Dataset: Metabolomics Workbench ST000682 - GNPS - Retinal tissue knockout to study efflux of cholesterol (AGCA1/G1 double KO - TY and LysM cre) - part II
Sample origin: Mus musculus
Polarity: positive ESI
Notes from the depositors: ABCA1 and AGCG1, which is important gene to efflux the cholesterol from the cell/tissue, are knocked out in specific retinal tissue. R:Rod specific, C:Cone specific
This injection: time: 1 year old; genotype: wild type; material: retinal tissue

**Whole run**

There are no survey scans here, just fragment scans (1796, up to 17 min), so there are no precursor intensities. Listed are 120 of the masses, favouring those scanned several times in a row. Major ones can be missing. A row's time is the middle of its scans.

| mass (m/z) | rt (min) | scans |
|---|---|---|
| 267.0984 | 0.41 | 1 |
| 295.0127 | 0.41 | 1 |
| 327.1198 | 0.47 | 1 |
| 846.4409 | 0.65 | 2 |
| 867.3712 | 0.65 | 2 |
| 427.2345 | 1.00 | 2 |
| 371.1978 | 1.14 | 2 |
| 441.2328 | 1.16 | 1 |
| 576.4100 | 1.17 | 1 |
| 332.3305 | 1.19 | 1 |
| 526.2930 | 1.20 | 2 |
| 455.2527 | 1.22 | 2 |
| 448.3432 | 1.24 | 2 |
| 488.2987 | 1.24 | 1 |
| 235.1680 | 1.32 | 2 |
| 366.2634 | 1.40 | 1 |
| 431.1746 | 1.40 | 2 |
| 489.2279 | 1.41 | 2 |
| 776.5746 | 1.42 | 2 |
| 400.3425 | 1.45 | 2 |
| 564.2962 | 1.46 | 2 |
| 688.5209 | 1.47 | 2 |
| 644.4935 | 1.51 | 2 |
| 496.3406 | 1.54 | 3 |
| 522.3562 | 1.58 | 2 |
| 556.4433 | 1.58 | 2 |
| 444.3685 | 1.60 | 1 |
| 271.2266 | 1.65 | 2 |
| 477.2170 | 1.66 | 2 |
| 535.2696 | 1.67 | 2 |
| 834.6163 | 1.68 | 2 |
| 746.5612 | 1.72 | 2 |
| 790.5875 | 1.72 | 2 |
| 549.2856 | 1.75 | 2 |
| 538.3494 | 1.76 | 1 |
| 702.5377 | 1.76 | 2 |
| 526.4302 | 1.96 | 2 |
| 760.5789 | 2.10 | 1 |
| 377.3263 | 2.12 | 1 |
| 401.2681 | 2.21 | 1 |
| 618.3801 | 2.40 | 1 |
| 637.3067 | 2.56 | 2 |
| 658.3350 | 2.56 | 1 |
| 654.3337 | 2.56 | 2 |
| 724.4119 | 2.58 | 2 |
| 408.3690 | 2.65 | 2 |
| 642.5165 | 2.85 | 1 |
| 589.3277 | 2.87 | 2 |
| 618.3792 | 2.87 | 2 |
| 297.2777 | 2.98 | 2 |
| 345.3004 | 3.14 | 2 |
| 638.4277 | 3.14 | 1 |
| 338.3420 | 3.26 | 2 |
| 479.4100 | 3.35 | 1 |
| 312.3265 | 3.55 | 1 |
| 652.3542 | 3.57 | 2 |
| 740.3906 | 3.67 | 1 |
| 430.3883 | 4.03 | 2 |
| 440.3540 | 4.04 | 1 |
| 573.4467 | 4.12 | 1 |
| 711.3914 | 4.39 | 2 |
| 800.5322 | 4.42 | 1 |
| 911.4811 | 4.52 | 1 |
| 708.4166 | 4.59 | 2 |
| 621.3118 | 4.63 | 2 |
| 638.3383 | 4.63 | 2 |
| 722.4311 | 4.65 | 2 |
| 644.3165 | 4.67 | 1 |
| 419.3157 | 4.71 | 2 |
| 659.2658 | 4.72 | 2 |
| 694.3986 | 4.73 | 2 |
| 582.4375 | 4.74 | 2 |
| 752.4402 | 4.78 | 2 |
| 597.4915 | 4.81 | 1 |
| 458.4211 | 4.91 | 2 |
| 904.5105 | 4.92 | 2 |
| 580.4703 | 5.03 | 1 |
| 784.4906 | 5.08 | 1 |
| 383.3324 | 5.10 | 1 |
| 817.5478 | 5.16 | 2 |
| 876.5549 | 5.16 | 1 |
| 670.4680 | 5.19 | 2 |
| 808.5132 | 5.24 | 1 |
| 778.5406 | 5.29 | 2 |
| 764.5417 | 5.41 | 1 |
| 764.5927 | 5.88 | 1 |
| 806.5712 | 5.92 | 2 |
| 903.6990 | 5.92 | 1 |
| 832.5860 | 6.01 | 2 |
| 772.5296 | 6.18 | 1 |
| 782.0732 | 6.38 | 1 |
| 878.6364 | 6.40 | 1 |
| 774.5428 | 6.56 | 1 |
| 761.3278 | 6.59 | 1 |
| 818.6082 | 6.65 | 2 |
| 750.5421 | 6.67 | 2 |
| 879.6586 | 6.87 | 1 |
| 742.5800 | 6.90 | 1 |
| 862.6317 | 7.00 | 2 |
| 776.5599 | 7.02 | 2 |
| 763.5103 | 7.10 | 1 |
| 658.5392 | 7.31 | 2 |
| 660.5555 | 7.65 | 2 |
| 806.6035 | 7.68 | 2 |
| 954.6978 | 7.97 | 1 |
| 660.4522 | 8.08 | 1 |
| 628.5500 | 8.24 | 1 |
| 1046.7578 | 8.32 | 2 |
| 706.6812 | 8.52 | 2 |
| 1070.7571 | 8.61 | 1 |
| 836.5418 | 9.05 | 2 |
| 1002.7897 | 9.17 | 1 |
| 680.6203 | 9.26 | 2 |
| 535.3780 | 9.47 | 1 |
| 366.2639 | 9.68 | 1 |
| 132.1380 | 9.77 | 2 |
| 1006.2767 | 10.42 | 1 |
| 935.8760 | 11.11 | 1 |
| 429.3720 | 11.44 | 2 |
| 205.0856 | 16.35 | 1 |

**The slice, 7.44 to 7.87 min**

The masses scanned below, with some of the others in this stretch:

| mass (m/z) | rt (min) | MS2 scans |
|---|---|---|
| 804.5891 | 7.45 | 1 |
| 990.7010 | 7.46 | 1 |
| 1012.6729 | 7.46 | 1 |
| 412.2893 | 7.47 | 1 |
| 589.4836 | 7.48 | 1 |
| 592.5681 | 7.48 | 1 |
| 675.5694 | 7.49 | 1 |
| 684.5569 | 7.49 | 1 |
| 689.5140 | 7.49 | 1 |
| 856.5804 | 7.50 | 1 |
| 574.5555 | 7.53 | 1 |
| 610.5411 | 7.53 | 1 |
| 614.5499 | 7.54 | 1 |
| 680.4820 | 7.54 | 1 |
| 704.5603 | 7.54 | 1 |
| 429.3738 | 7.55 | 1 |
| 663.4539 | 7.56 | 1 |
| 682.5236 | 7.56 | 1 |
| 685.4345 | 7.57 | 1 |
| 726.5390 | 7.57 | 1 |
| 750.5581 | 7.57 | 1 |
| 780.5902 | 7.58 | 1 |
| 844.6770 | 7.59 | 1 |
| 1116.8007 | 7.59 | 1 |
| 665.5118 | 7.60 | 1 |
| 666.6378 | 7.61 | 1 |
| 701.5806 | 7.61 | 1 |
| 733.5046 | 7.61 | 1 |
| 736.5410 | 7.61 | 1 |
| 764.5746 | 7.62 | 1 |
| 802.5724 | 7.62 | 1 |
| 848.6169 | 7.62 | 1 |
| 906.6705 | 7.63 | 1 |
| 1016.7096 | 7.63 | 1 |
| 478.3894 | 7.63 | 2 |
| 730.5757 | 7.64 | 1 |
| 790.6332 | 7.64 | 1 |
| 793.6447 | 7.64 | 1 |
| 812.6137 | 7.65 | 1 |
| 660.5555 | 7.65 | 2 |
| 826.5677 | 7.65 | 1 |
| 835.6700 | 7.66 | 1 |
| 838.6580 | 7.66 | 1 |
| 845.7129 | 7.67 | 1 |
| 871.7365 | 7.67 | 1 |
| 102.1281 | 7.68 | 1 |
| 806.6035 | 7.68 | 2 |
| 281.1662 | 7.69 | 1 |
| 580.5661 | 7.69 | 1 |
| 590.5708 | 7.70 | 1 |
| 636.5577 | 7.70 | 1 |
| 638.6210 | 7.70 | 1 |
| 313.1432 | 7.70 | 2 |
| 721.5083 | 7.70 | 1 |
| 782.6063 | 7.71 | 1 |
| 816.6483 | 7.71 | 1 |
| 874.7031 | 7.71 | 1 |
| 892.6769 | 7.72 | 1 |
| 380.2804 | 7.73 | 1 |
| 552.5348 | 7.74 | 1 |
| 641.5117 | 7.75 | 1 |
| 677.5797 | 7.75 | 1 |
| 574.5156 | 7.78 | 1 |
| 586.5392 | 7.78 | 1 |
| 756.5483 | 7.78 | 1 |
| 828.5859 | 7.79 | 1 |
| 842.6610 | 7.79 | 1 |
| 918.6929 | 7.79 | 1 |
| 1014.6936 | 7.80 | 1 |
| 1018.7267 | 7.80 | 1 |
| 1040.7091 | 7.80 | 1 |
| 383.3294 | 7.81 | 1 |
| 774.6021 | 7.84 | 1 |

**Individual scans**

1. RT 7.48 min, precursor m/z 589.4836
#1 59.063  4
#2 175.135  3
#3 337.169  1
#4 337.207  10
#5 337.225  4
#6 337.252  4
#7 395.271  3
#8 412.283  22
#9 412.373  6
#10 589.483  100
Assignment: Ion formula probably C35H66NaO5+. Another ion of the same compound would help confirm this.

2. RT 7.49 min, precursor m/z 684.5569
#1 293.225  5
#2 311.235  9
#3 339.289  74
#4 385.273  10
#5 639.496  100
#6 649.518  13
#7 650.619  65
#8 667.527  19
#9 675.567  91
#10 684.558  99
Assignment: Fragments are those of a diacylglycerol. Mass fits DG 18:1_22:6, C43H70O5, as [M+NH4]+.
Fragment ions: 293.225: C22H29+ | 311.235: C22H31O+ | 339.289: C21H39O3+ | 385.273: C25H37O3+ | 639.496: C41H67O5+ loss of C2H7N | 649.518: C43H69O4+ loss of H2O + NH3 | 667.527: C43H71O5+ loss of NH3 | 684.558: C43H74NO5+ precursor

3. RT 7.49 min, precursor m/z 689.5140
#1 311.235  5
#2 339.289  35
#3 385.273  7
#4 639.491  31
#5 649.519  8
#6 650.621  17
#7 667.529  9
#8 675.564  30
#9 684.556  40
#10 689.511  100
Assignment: Elutes with scan 2, and together they fit one molecule, C43H70O5, as [M+NH4]+ there and [M+Na]+ here. The ion is then C43H70NaO5+.

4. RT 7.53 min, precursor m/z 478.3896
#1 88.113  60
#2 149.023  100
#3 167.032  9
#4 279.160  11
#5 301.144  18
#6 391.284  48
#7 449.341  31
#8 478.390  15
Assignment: Ion formula probably C29H52NO4+. The call may need more than this one scan.
Fragment ions: 149.023: C8H5O3+ | 279.160: C16H23O4+ | 391.284: C24H39O4+ loss of C5H13N | 478.390: C29H52NO4+ precursor

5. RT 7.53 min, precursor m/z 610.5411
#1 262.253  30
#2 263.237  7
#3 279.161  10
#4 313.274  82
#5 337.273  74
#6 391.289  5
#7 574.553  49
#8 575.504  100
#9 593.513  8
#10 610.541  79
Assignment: The ion is C37H72NO5+.
Fragment ions: 262.253: C18H32N+ | 263.237: C18H31O+ | 313.274: C19H37O3+ | 337.273: C21H37O3+ | 575.504: C37H67O4+ loss of H2O + NH3 | 593.513: C37H69O5+ loss of NH3 | 610.541: C37H72NO5+ precursor

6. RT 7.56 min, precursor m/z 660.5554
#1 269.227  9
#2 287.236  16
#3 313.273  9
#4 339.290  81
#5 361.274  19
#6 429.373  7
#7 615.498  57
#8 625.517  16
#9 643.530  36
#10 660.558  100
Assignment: Level 3: DG 18:1_20:4 | C41H70O5 | [M+NH4]+. Double-bond positions are not determined.
Fragment ions: 269.227: C20H29+ | 287.236: C20H31O+ | 313.273: C19H37O3+ | 339.290: C21H39O3+ | 361.274: C23H37O3+ | 429.373: C29H49O2+ | 615.498: C39H67O5+ loss of C2H7N | 625.517: C41H69O4+ loss of H2O + NH3 | 643.530: C41H71O5+ loss of NH3 | 660.558: C41H74NO5+ precursor

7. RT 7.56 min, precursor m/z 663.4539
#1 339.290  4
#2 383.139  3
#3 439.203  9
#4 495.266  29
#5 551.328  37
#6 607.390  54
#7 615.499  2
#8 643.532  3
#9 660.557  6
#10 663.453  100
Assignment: Formula C42H63O4P, ion [M+H]+. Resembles Tris(2,4-di-tert-butylphenyl)phosphate (CC(C)(C)c1ccc(OP(=O)(Oc2ccc(C(C)(C)C)cc2C(C)(C)C)Oc2ccc(C(C)(C)C)cc2C(C)(C)C)c(C(C)(C)C)c1) but not peak for peak; possibly an isomer.
Fragment ions: 383.139: C22H24O4P+ | 439.203: C26H32O4P+ | 495.266: C30H40O4P+ | 551.328: C34H48O4P+ | 607.390: C38H56O4P+ loss of C4H8 | 663.453: C42H64O4P+ precursor

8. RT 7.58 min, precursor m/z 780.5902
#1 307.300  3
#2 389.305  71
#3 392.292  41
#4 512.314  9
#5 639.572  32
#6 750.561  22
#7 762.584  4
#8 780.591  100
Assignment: A weak lead: PE O-40:5, C45H82NO7P, [M+H]+.
Fragment ions: 307.300: C21H39O+ | 389.305: C25H41O3+ | 392.292: C20H43NO4P+ | 512.314: C27H47NO6P+ | 639.572: C43H75O3+ | 762.584: C45H81NO6P+ loss of H2O | 780.591: C45H83NO7P+ precursor

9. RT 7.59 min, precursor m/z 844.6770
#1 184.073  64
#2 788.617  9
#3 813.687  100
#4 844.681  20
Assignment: Fragments are those of a phosphatidylcholine. Mass fits PC 40:1, C48H94NO8P, as [M+H]+. Only the total of carbons and double bonds is known.
Fragment ions: 184.073: C5H15NO4P+ | 788.617: C44H87NO8P+ loss of C4H8 | 844.681: C48H95NO8P+ precursor

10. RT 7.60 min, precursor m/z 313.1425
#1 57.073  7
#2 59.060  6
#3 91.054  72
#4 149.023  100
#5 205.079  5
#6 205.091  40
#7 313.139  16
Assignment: [M+H]+ of C19H20O4; probably Benzyl butyl phthalate, CCCCOC(=O)c1ccccc1C(=O)OCc1ccccc1 or a near isomer.
Ranked candidates for C19H20O4 [M+H]+: Benzyl butyl phthalate, CCCCOC(=O)c1ccccc1C(=O)OCc1ccccc1, p=0.45 | something else, p=0.55
Fragment ions: 91.054: C7H7+ | 149.023: C8H5O3+

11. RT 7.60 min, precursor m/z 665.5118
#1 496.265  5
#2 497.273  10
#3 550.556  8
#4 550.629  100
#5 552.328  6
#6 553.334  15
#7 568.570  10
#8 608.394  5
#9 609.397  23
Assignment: Comes out with scan 6, and the two masses fit one molecule, C41H70O5, as [M+NH4]+ there and [M+Na]+ here. The ion is then C41H70NaO5+.

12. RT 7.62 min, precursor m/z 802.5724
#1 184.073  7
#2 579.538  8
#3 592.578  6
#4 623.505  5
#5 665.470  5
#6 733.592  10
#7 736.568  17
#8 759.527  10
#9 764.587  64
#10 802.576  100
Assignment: Elutes with scan 8, and the two masses fit one molecule, C45H82NO7P, as [M+H]+ there and [M+Na]+ here. So this ion is probably C45H82NNaO7P+.

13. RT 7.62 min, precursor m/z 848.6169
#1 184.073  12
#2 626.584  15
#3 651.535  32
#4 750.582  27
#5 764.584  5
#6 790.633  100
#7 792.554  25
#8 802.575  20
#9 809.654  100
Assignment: Ion formula probably C49H87NO8P+.

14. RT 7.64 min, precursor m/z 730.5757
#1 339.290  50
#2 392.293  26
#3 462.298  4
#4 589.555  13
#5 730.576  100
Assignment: The ion is C41H81NO7P+.
Fragment ions: 339.290: C21H39O3+ | 462.298: C23H45NO6P+ | 589.555: C39H73O3+ | 730.576: C41H81NO7P+ precursor

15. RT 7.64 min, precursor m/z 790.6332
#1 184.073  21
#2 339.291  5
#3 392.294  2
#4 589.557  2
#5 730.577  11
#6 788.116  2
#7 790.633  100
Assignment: Fragments are those of a phosphatidylcholine. Mass fits PC 36:0, C44H88NO8P, as [M+H]+. Sum composition; the individual chains are not resolved.
Fragment ions: 184.073: C5H15NO4P+ | 339.291: C21H39O3+ | 589.557: C39H73O3+ | 730.577: C41H81NO7P+ loss of C3H8O | 790.633: C44H89NO8P+ precursor

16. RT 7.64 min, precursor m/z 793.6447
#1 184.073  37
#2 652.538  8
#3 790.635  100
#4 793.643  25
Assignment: Ion formula probably C43H90N2O8P+. Some main peaks are unassigned, so the spectrum may be mixed.

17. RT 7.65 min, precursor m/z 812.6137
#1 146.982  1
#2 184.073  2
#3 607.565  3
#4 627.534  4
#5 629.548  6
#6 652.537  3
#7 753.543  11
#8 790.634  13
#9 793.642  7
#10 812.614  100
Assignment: Comes out with scan 15, and together they fit one molecule, C44H88NO8P, as [M+H]+ there and [M+Na]+ here. So this ion is probably C44H88NNaO8P+.
Fragment ions: 146.982: C2H5NaO4P+ | 652.537: C37H76NNaO4P+ | 753.543: C41H79NaO8P+ loss of C3H9N | 812.614: C44H88NNaO8P+ precursor

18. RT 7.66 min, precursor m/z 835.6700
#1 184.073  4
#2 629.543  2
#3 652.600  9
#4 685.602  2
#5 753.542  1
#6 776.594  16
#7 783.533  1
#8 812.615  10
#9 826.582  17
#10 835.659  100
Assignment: The ion is C47H93N2NaO6P+.
Fragment ions: 776.594: C44H84NNaO6P+ loss of C3H9N | 835.659: C47H93N2NaO6P+ precursor

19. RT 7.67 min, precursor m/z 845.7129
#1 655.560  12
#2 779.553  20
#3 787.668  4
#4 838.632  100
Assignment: Ion formula probably C48H98N2O7P+. Some main peaks are unassigned, so the spectrum may be mixed.

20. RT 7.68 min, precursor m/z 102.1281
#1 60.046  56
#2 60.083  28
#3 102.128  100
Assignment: Ion formula probably C6H16N+.

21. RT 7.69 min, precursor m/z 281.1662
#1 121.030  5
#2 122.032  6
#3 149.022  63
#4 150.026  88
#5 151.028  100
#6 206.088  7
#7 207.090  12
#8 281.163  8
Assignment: Ion formula probably C16H23O4+. The selected precursor is its M+2 isotope peak.

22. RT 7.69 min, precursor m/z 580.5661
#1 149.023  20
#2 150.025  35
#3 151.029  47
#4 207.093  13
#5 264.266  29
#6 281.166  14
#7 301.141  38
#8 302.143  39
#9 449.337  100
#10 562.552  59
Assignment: Ion formula probably C37H74NO3+. Some main peaks are unassigned, so the spectrum may be mixed.

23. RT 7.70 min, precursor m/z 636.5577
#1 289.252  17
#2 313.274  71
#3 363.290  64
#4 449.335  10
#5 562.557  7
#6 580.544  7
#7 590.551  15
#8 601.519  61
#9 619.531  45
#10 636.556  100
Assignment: The ion is C39H74NO5+. Likely class: Glycerolipids.
Fragment ions: 289.252: C20H33O+ | 313.274: C19H37O3+ | 363.290: C23H39O3+ | 562.557: C37H72NO2+ loss of C2H2O3 | 590.551: C38H72NO3+ loss of CH2O2 | 601.519: C39H69O4+ loss of H2O + NH3 | 619.531: C39H71O5+ loss of NH3 | 636.556: C39H74NO5+ precursor

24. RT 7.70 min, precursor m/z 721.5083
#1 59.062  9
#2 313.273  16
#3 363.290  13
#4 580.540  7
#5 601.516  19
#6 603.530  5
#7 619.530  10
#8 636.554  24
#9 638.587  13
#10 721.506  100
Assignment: Ion formula probably C44H70N2O4P+. Another ion of the same compound would help confirm this.

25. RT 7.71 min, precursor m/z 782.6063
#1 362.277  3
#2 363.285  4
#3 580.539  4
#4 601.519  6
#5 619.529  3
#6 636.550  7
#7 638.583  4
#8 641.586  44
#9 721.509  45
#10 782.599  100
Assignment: Mass differences fit C2H8NO4P to 641.586, C6H10O4 to 636.550.

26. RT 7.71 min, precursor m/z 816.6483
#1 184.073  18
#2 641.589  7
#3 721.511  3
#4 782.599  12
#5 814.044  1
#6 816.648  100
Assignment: PC 38:1, C46H90NO8P, [M+H]+; phosphatidylcholine by its class-specific fragments.
Fragment ions: 184.073: C5H15NO4P+ | 641.589: C43H77O3+ | 816.648: C46H91NO8P+ precursor

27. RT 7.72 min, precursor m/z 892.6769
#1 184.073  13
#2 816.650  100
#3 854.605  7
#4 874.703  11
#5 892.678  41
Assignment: Probably PC 44:5, C52H94NO8P, as [M+H]+.
Fragment ions: 184.073: C5H15NO4P+ | 816.650: C46H91NO8P+ loss of C6H4 | 892.678: C52H95NO8P+ precursor

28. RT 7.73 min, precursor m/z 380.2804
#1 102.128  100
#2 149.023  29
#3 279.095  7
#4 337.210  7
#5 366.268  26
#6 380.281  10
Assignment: By mass alone: 102.128 C6H16N+. Tentative formulas, best first: C22H38NO4+, score 0.42.

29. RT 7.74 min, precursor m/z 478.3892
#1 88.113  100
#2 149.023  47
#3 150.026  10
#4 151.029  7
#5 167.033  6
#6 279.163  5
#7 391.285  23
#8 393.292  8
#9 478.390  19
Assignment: Ion formula probably C29H52NO4+.
Fragment ions: 88.113: C5H14N+ | 149.023: C8H5O3+ | 167.033: C8H7O4+ | 391.285: C24H39O4+ loss of C5H13N | 478.390: C29H52NO4+ precursor

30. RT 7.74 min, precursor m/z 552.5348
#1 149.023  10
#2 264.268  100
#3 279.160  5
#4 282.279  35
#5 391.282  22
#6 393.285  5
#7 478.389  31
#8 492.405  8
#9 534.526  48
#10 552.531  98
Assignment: The fragments point to ceramide: Cer 18:1;O2/17:0, C35H69NO3, [M+H]+. Double-bond positions are not determined.
Fragment ions: 264.268: C18H34N+ | 282.279: C18H36NO+ | 534.526: C35H68NO2+ loss of H2O | 552.531: C35H70NO3+ precursor

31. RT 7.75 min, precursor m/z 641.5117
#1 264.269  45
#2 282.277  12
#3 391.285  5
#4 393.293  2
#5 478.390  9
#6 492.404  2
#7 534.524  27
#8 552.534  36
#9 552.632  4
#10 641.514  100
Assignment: The ion is C39H70NaO5+. Another ion of the same compound would help confirm this. Some main peaks are unassigned, so the spectrum may be mixed.

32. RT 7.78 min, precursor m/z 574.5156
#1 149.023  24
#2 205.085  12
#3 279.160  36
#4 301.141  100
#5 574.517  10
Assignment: Elutes with scan 30, and together they fit one molecule, C35H69NO3, as [M+H]+ there and [M+Na]+ here. So this ion is probably C35H69NNaO3+.

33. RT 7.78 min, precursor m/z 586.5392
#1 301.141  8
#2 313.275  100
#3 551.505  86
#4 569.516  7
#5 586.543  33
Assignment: [M+NH4]+ of DG 16:0_16:0, C35H68O5 (rule-based lipid annotation). Branching and the place of the chain on the backbone are not determined.
Fragment ions: 313.275: C19H37O3+ | 551.505: C35H67O4+ loss of H2O + NH3 | 569.516: C35H69O5+ loss of NH3 | 586.543: C35H72NO5+ precursor

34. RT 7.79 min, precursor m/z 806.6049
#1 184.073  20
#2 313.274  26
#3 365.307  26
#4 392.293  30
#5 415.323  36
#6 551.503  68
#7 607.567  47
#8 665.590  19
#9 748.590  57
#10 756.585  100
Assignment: The ion is C47H85NO7P+. Likely class: Glycerophospholipids.
Fragment ions: 184.073: C5H15NO4P+ | 313.274: C19H37O3+ | 365.307: C23H41O3+ | 392.293: C20H43NO4P+ | 551.503: C35H67O4+ | 607.567: C39H75O4+ | 665.590: C45H77O3+

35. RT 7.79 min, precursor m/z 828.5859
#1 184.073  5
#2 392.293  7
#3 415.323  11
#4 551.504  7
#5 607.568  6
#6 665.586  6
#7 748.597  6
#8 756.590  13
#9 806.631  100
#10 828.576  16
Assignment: Ion formula probably C47H84NNaO7P+. Another ion of the same compound would help confirm this. Some main peaks are unassigned, so the spectrum may be mixed.

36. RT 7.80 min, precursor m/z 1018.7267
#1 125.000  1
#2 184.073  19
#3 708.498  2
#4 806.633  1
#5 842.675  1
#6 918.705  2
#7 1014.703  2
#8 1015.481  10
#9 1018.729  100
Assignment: Lipid PC 54:12 (C62H100NO8P, [M+H]+); chains and positions are not fixed.
Fragment ions: 125.000: C2H6O4P+ | 184.073: C5H15NO4P+ | 1018.729: C62H101NO8P+ precursor

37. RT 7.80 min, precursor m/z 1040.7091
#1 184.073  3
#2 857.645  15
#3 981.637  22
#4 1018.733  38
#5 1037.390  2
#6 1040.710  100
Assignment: Elutes with scan 36, and together they fit one molecule, C62H100NO8P, as [M+H]+ there and [M+Na]+ here. So this ion is probably C62H100NNaO8P+.

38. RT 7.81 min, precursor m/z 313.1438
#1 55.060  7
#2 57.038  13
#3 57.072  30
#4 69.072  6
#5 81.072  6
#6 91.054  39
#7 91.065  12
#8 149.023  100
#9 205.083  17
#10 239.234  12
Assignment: [M+H]+ of C19H20O4; probably Benzyl butyl phthalate, CCCCOC(=O)c1ccccc1C(=O)OCc1ccccc1 or a near isomer. This scan alone may not settle the call.
Ranked candidates for C19H20O4 [M+H]+: Benzyl butyl phthalate, CCCCOC(=O)c1ccccc1C(=O)OCc1ccccc1, p=0.35 | 1-O-butyl 2-O-(3-methylphenyl) benzene-1,2-dicarboxylate, CCCCOC(=O)c1ccccc1C(=O)Oc1cccc(C)c1, p=0.06 | 1-O-butyl 2-O-(2-methylphenyl) benzene-1,2-dicarboxylate, CCCCOC(=O)c1ccccc1C(=O)Oc1ccccc1C, p=0.03 | something else, p=0.56
Fragment ions: 91.054: C7H7+ | 149.023: C8H5O3+

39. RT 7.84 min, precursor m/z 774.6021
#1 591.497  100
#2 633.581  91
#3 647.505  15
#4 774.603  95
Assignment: Level 3: PE 38:1 | C43H84NO8P | [M+H]+.
Fragment ions: 591.497: C37H67O5+ | 633.581: C41H77O4+ | 647.505: C36H72O7P+ | 774.603: C43H85NO8P+ precursor

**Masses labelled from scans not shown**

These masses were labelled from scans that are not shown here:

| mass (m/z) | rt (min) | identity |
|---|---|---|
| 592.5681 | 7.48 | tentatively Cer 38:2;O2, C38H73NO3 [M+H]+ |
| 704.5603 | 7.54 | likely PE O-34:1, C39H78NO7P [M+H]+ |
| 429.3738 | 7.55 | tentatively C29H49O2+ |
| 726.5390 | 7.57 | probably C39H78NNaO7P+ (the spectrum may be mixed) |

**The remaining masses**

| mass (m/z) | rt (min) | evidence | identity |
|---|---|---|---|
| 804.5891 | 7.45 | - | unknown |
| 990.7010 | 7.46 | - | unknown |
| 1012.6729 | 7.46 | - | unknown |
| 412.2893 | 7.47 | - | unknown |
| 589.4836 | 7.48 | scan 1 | tentatively C35H66NaO5+ |
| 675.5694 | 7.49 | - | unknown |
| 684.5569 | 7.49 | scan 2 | DG 18:1_22:6, C43H70O5 [M+NH4]+ |
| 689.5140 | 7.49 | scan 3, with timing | probably [M+Na]+ of the molecule that gives 684.5569 (DG 18:1_22:6) |
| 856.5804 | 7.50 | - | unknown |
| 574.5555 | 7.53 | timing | probably [M+H-H2O]+ of the molecule that gives 592.5681 (tentatively Cer 38:2;O2) |
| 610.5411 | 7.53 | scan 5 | C37H72NO5+ |
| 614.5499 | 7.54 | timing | probably [M+Na]+ of the molecule that gives 592.5681 (tentatively Cer 38:2;O2) |
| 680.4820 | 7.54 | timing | probably [M+NH4]+ of the molecule that gives 663.4539 (tentatively Tris(2,4-di-tert-butylphenyl)phosphate or an isomer), usually a lab contaminant |
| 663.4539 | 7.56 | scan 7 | tentatively Tris(2,4-di-tert-butylphenyl)phosphate or an isomer, C42H63O4P [M+H]+, usually a lab contaminant |
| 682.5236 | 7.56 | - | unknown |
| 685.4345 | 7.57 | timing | probably [M+Na]+ of the molecule that gives 663.4539 (tentatively Tris(2,4-di-tert-butylphenyl)phosphate or an isomer), usually a lab contaminant |
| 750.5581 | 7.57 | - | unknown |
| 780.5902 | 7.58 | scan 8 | tentatively PE O-40:5, C45H82NO7P [M+H]+ |
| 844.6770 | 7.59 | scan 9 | PC 40:1, C48H94NO8P [M+H]+ |
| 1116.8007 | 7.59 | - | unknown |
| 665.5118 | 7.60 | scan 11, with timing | probably [M+Na]+ of the molecule that gives 660.5555 (DG 18:1_20:4) |
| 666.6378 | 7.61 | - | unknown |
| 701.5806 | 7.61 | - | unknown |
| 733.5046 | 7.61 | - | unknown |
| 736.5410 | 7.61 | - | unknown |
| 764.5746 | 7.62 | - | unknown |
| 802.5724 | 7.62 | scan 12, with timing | probably [M+Na]+ of the molecule that gives 780.5902 (tentatively PE O-40:5) |
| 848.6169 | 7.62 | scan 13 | tentatively C49H87NO8P+ |
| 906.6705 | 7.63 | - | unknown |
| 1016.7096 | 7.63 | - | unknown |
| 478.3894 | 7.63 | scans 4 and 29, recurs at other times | tentatively C29H52NO4+ (perhaps background, or a peak's tail) |
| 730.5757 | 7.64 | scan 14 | C41H81NO7P+ |
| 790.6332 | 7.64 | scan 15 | PC 36:0, C44H88NO8P [M+H]+ |
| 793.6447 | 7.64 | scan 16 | tentatively C43H90N2O8P+ (the spectrum may be mixed) |
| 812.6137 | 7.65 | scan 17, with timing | probably [M+Na]+ of the molecule that gives 790.6332 (PC 36:0) |
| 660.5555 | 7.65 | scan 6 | DG 18:1_20:4, C41H70O5 [M+NH4]+ |
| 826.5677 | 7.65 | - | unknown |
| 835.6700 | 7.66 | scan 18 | C47H93N2NaO6P+ |
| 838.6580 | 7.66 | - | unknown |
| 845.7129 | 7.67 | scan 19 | tentatively C48H98N2O7P+ (the spectrum may be mixed) |
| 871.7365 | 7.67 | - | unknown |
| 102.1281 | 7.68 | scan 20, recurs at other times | tentatively C6H16N+ (perhaps background, or a peak's tail) |
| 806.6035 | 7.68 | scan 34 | C47H85NO7P+ |
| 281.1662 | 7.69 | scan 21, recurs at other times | perhaps an isotope peak of C16H23O4+ (perhaps background, or a peak's tail) |
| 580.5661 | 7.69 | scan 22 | tentatively C37H74NO3+ (the spectrum may be mixed) |
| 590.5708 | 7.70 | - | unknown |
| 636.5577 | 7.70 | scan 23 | C39H74NO5+ |
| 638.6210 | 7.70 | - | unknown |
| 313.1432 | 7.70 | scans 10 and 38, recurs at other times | likely Benzyl butyl phthalate or an isomer, C19H20O4 [M+H]+, usually a lab contaminant (perhaps background, or a peak's tail) |
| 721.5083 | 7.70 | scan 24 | tentatively C44H70N2O4P+ |
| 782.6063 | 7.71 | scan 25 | unknown |
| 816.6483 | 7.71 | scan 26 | PC 38:1, C46H90NO8P [M+H]+ |
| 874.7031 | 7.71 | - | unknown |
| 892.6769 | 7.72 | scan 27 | likely PC 44:5, C52H94NO8P [M+H]+ |
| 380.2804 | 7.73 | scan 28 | unknown |
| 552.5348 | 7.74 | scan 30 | Cer 18:1;O2/17:0, C35H69NO3 [M+H]+ |
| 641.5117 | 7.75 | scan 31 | probably C39H70NaO5+ (the spectrum may be mixed) |
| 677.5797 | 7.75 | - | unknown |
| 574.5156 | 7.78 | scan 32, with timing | probably [M+Na]+ of the molecule that gives 552.5348 (Cer 18:1;O2/17:0) |
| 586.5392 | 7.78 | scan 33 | DG 16:0_16:0, C35H68O5 [M+NH4]+ |
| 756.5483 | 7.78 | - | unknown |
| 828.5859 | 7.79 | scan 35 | tentatively C47H84NNaO7P+ (the spectrum may be mixed) |
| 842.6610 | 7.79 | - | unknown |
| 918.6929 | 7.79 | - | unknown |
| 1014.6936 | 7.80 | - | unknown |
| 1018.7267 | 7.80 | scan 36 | PC 54:12, C62H100NO8P [M+H]+ |
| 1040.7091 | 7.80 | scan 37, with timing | probably [M+Na]+ of the molecule that gives 1018.7267 (PC 54:12) |
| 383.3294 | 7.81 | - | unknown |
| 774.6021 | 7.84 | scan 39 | PE 38:1, C43H84NO8P [M+H]+ |

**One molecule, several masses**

- At 7.48 min, 3 masses probably come from one molecule, tentatively Cer 38:2;O2 (C38H73NO3): 592.5681 [M+H]+, 614.5499 [M+Na]+ and 574.5555 [M+H-H2O]+.
- At 7.49 min, 2 masses probably come from one molecule, DG 18:1_22:6 (C43H70O5): 684.5569 [M+NH4]+ and 689.5140 [M+Na]+.
- At 7.56 min, 3 masses probably come from one molecule, tentatively Tris(2,4-di-tert-butylphenyl)phosphate or an isomer (C42H63O4P), usually a lab contaminant: 663.4539 [M+H]+, 685.4345 [M+Na]+ and 680.4820 [M+NH4]+.
- At 7.58 min, 2 masses probably come from one molecule, tentatively PE O-40:5 (C45H82NO7P): 780.5902 [M+H]+ and 802.5724 [M+Na]+.
- At 7.64 min, 2 masses probably come from one molecule, PC 36:0 (C44H88NO8P): 790.6332 [M+H]+ and 812.6137 [M+Na]+.
- At 7.65 min, 2 masses probably come from one molecule, DG 18:1_20:4 (C41H70O5): 660.5555 [M+NH4]+ and 665.5118 [M+Na]+.
- At 7.74 min, 2 masses probably come from one molecule, Cer 18:1;O2/17:0 (C35H69NO3): 552.5348 [M+H]+ and 574.5156 [M+Na]+.
- At 7.80 min, 2 masses probably come from one molecule, PC 54:12 (C62H100NO8P): 1018.7267 [M+H]+ and 1040.7091 [M+Na]+.